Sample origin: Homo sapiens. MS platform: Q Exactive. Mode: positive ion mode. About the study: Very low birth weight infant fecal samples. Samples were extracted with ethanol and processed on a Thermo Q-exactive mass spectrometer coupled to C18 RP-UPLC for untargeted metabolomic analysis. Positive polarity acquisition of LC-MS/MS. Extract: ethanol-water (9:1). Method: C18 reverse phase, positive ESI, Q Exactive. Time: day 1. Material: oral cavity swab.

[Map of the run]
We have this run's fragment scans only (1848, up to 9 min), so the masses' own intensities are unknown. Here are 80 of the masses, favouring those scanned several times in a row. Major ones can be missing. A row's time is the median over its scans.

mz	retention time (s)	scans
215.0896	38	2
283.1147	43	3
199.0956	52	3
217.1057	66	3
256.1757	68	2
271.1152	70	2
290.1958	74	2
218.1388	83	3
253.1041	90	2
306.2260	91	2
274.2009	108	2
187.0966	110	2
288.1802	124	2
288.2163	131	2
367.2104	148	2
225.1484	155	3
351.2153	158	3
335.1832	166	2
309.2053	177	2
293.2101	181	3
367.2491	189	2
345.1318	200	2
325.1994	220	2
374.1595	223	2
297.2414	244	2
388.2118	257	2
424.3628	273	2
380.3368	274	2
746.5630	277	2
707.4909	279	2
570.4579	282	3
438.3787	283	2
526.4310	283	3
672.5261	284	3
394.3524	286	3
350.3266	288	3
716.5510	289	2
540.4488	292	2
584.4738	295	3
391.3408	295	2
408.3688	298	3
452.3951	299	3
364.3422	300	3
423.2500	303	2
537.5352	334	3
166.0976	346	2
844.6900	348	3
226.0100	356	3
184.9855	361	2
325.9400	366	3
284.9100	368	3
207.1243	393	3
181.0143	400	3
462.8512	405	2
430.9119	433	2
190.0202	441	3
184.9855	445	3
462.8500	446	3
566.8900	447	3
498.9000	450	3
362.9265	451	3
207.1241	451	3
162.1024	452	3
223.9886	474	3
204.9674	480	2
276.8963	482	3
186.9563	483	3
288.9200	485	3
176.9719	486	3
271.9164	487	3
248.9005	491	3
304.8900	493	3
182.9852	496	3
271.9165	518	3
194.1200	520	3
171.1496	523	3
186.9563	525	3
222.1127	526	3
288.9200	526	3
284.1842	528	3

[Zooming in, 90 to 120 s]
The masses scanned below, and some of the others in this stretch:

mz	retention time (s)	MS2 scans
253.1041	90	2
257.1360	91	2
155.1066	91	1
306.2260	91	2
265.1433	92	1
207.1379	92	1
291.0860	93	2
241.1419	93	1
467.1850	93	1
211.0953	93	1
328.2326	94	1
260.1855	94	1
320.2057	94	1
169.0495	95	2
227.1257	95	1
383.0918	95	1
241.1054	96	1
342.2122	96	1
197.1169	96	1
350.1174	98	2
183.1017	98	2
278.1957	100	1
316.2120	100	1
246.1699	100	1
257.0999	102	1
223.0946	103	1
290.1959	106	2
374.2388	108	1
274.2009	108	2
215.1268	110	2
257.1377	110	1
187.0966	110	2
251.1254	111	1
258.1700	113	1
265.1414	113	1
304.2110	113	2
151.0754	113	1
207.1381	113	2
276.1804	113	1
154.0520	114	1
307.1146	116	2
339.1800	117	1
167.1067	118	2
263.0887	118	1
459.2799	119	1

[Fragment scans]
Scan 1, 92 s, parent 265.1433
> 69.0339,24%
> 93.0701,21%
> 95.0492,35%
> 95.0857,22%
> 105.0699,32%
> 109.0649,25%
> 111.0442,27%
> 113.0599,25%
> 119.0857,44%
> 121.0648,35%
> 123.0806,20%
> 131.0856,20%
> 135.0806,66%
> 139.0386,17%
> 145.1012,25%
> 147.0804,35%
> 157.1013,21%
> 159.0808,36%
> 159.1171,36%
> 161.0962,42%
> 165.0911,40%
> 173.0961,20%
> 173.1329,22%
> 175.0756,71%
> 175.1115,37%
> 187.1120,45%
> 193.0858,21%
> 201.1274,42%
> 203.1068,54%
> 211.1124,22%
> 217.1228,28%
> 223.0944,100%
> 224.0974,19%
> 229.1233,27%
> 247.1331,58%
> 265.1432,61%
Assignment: Losses from the precursor: H2O to 247.1331, 2 H2O to 229.1233, CH2O2 + H2O to 201.1274, C6H10O4 to 119.0857. Likely formula C15H20O4 ([M+H]+, ion C15H21O4+).

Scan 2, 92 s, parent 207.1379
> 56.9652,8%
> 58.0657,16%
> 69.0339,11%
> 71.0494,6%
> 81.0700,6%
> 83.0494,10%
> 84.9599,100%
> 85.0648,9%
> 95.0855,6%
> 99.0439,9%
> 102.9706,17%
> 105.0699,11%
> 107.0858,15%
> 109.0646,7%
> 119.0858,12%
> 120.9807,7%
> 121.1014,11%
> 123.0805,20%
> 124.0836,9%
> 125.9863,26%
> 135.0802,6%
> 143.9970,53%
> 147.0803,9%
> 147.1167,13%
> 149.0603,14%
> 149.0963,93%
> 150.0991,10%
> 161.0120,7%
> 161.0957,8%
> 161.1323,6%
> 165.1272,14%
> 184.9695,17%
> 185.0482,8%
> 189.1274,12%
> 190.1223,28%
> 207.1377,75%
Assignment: Losses from the precursor: H2O to 189.1274, C2H2O to 165.1272, C2H4O2 to 147.1167. Composition C13H19O2+; not identified further.

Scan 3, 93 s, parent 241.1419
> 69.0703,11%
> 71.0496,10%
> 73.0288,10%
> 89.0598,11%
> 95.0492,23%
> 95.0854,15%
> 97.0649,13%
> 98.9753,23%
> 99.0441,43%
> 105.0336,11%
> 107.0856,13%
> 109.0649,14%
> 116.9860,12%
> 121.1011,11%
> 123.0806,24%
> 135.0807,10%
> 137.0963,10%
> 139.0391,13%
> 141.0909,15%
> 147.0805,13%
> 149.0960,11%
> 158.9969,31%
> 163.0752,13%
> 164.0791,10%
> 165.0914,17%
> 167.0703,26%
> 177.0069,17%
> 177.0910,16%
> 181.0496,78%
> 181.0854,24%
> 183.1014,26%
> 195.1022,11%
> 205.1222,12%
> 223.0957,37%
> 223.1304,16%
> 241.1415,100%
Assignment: Losses from the precursor: 2 H2O to 205.1222, C6H10O4 to 95.0854. Small ions: 121.1011 C9H13+, 107.0856 C8H11+, 95.0854 C7H11+, 89.0598 C4H9O2+, 69.0703 C5H9+. No formula scored well. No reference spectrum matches.

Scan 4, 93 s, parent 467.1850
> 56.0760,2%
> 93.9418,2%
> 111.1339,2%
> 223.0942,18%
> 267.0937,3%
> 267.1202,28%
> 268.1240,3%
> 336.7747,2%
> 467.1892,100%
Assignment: Best ion formula, uncertain: C21H32NaO10+. A better scan would help confirm this.

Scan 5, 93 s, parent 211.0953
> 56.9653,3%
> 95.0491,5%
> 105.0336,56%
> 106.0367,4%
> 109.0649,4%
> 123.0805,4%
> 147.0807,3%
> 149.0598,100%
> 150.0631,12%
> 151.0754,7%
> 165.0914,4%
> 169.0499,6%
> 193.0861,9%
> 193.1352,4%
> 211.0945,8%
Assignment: [M+H]+ of C11H14O4; a weak lead is 2-(2-Hydroxyethoxy)ethyl benzoate, O=C(OCCOCCO)c1ccccc1 or something close to it. Class: Benzene and substituted derivatives.
Possible structures for C11H14O4 [M+H]+ (probability):
  2-(2-Hydroxyethoxy)ethyl benzoate, O=C(OCCOCCO)c1ccccc1, p=42%
  other, p=58%

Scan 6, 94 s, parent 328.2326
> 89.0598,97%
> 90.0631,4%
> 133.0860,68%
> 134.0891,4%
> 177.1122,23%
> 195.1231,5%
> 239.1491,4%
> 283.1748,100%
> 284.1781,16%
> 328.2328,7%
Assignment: Losses from the precursor: C2H7N to 283.1748. [M+NH4]+ of C14H30O7; best candidate, uncertain: CCOCCOCCOCCOCCOCCOCCO. Class: Organooxygen compounds.
Possible structures for C14H30O7 [M+NH4]+ (probability):
  CCOCCOCCOCCOCCOCCOCCO, p=63%
  other, p=37%

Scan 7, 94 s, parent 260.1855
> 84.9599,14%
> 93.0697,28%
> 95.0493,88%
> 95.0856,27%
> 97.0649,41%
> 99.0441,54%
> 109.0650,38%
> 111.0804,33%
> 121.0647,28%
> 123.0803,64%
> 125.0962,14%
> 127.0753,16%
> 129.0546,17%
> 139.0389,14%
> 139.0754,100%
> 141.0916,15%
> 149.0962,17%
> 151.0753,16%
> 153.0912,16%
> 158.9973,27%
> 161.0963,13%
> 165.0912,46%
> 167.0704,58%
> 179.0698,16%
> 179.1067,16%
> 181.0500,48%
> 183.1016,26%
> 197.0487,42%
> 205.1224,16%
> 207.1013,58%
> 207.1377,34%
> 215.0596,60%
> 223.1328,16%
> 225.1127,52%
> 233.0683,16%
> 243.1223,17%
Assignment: Likely formula C13H22O4 ([M+NH4]+, ion C13H26NO4+). A better scan would help confirm this.

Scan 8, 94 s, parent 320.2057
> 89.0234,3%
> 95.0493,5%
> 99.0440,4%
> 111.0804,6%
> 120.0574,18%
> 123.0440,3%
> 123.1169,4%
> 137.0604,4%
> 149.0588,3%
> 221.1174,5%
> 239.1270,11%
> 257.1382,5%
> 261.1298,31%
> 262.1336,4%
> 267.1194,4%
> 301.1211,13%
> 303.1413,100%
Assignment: Best ion formula, uncertain: C15H30NO6+. A better scan would help confirm this.

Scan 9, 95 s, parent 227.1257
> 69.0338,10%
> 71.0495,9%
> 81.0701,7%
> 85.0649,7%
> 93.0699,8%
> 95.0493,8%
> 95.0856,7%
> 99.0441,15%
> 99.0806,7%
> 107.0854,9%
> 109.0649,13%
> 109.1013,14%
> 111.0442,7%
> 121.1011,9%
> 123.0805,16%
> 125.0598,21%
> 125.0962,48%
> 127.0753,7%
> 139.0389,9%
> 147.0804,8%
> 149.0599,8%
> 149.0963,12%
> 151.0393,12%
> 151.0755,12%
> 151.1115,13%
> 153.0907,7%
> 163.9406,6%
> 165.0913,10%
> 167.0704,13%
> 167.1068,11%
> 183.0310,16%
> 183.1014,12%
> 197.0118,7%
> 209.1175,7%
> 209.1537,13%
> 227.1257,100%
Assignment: Best ion formula, uncertain: C10H20NaO4+. The call may need more than this one scan.

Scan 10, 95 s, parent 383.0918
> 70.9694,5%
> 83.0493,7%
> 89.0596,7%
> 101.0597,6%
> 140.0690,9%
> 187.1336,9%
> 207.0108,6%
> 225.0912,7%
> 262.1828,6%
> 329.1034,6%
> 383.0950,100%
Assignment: Best ion formula, uncertain: C18H21Cl2N2O3+.

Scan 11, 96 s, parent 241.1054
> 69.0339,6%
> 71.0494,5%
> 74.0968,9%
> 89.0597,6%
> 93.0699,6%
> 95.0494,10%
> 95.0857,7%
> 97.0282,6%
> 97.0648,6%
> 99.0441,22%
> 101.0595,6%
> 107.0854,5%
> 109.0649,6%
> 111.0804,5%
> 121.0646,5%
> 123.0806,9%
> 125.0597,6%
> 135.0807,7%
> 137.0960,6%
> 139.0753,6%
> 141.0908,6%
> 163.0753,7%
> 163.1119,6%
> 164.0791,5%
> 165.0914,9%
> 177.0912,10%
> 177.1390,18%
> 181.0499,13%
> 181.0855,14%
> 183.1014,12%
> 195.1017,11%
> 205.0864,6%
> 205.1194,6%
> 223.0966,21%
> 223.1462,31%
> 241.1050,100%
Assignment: Losses from the precursor: C2H4O2 to 181.0855. Small ions: 107.0854 C8H11+, 95.0857 C7H11+, 93.0699 C7H9+, 89.0597 C4H9O2+, 74.0968 C4H12N+. No formula scored well. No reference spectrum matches.

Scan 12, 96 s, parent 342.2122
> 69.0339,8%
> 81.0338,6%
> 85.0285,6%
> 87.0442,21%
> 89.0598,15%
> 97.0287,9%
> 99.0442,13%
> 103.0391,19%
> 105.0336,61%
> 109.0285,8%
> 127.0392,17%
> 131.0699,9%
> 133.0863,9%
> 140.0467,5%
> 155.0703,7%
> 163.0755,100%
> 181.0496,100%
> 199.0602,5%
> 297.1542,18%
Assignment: Losses from the precursor: C2H7N to 297.1542. Likely formula C14H28O8 ([M+NH4]+, ion C14H32NO8+). A better scan would help confirm this.
Possible structures for C14H28O8 [M+NH4]+ (probability):
  CCOC(=O)COCCOCCOCCOCCOCCO, p=10%
  other, p=90%

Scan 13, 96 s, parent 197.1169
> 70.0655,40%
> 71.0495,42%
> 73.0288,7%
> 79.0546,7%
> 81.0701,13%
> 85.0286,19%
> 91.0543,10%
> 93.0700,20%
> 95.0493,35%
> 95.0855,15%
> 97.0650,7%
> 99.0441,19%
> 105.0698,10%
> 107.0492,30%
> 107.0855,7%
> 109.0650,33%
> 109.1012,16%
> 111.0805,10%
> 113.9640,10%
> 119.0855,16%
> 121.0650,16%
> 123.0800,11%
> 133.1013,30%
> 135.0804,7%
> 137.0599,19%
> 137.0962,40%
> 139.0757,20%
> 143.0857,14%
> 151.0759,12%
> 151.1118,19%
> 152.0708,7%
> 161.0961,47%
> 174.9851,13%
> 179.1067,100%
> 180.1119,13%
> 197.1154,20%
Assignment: Losses from the precursor: H2O to 179.1067, 2 H2O to 161.0961, C2H4O2 to 137.0962, CH2O2 + H2O to 133.1013. Small ions: 133.1013 C10H13+, 119.0855 C9H11+, 109.1012 C8H13+, 93.0700 C7H9+, 85.0286 C4H5O2+. No formula scored well. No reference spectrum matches.

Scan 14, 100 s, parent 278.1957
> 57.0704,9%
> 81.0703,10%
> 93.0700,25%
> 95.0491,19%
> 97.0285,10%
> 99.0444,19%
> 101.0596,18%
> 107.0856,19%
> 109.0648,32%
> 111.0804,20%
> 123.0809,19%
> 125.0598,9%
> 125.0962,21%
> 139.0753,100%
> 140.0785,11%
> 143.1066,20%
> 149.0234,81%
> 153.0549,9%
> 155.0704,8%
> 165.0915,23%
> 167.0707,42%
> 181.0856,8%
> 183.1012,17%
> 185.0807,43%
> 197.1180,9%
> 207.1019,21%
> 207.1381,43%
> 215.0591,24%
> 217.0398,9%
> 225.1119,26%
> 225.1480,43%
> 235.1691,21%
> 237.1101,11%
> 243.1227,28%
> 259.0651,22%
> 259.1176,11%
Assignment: Best ion formula, uncertain: C13H28NO5+. Another ion of the same compound would help confirm this.

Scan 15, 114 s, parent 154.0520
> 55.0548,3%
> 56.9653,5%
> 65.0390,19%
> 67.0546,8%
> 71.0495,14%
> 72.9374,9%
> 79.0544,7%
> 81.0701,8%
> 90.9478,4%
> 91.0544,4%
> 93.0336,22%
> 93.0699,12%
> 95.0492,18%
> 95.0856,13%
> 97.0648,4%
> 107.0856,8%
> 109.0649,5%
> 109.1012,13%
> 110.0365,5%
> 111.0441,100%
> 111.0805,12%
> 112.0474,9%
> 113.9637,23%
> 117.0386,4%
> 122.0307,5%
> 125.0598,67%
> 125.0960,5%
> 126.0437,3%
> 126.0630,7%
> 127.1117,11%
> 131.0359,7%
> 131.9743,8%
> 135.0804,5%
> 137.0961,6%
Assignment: Small ions: 79.0544 C6H7+, 67.0546 C5H7+, 65.0390 C5H5+. No formula scored well. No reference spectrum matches.

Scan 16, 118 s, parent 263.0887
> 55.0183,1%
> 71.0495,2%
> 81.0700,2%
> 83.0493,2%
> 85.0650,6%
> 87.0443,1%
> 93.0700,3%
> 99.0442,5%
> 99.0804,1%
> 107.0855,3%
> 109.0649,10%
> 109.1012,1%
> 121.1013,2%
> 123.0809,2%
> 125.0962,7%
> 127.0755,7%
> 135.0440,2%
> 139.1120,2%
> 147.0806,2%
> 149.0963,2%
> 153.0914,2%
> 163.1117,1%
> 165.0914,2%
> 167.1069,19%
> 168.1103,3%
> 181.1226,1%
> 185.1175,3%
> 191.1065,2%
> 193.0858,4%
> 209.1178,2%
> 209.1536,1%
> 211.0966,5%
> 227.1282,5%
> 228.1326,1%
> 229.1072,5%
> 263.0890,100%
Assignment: Likely formula C12H16O5 ([M+Na]+, ion C12H16NaO5+). Class: Benzene and substituted derivatives. Another ion of the same compound would help confirm this.

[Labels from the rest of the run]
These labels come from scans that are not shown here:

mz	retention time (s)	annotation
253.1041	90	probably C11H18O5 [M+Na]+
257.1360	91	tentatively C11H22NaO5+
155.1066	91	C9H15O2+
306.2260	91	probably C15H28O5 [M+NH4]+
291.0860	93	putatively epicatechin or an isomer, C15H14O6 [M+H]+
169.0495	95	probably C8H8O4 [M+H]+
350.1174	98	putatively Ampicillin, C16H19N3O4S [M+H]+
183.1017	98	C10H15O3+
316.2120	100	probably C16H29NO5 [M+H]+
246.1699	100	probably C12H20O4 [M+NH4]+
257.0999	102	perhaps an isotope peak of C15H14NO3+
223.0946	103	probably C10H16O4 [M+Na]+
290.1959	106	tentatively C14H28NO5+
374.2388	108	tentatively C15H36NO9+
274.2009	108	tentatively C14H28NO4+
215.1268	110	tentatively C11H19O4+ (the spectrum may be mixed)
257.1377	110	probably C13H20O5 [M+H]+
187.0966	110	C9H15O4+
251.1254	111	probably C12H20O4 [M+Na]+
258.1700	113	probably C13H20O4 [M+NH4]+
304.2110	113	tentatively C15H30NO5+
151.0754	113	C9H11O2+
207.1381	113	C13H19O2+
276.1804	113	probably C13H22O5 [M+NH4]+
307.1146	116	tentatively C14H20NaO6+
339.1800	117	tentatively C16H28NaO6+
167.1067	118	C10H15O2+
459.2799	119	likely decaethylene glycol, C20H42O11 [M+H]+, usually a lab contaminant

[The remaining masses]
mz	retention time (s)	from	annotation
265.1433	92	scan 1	probably C15H20O4 [M+H]+
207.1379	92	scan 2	probably C13H19O2+
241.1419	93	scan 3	not assigned
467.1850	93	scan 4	tentatively C21H32NaO10+
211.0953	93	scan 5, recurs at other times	tentatively 2-(2-Hydroxyethoxy)ethyl benzoate or an isomer, C11H14O4 [M+H]+, usually a lab contaminant (perhaps background, or a peak's tail)
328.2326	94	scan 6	tentatively CCOCCOCCOCCOCCOCCOCCO, C14H30O7 [M+NH4]+, usually a lab contaminant
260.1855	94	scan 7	probably C13H22O4 [M+NH4]+
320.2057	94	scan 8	tentatively C15H30NO6+
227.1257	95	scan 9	tentatively C10H20NaO4+
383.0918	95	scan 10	tentatively C18H21Cl2N2O3+
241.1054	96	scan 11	not assigned
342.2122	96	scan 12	probably C14H28O8 [M+NH4]+
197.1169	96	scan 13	not assigned
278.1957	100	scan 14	tentatively C13H28NO5+
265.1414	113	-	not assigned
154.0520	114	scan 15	not assigned
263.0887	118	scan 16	probably C12H16O5 [M+Na]+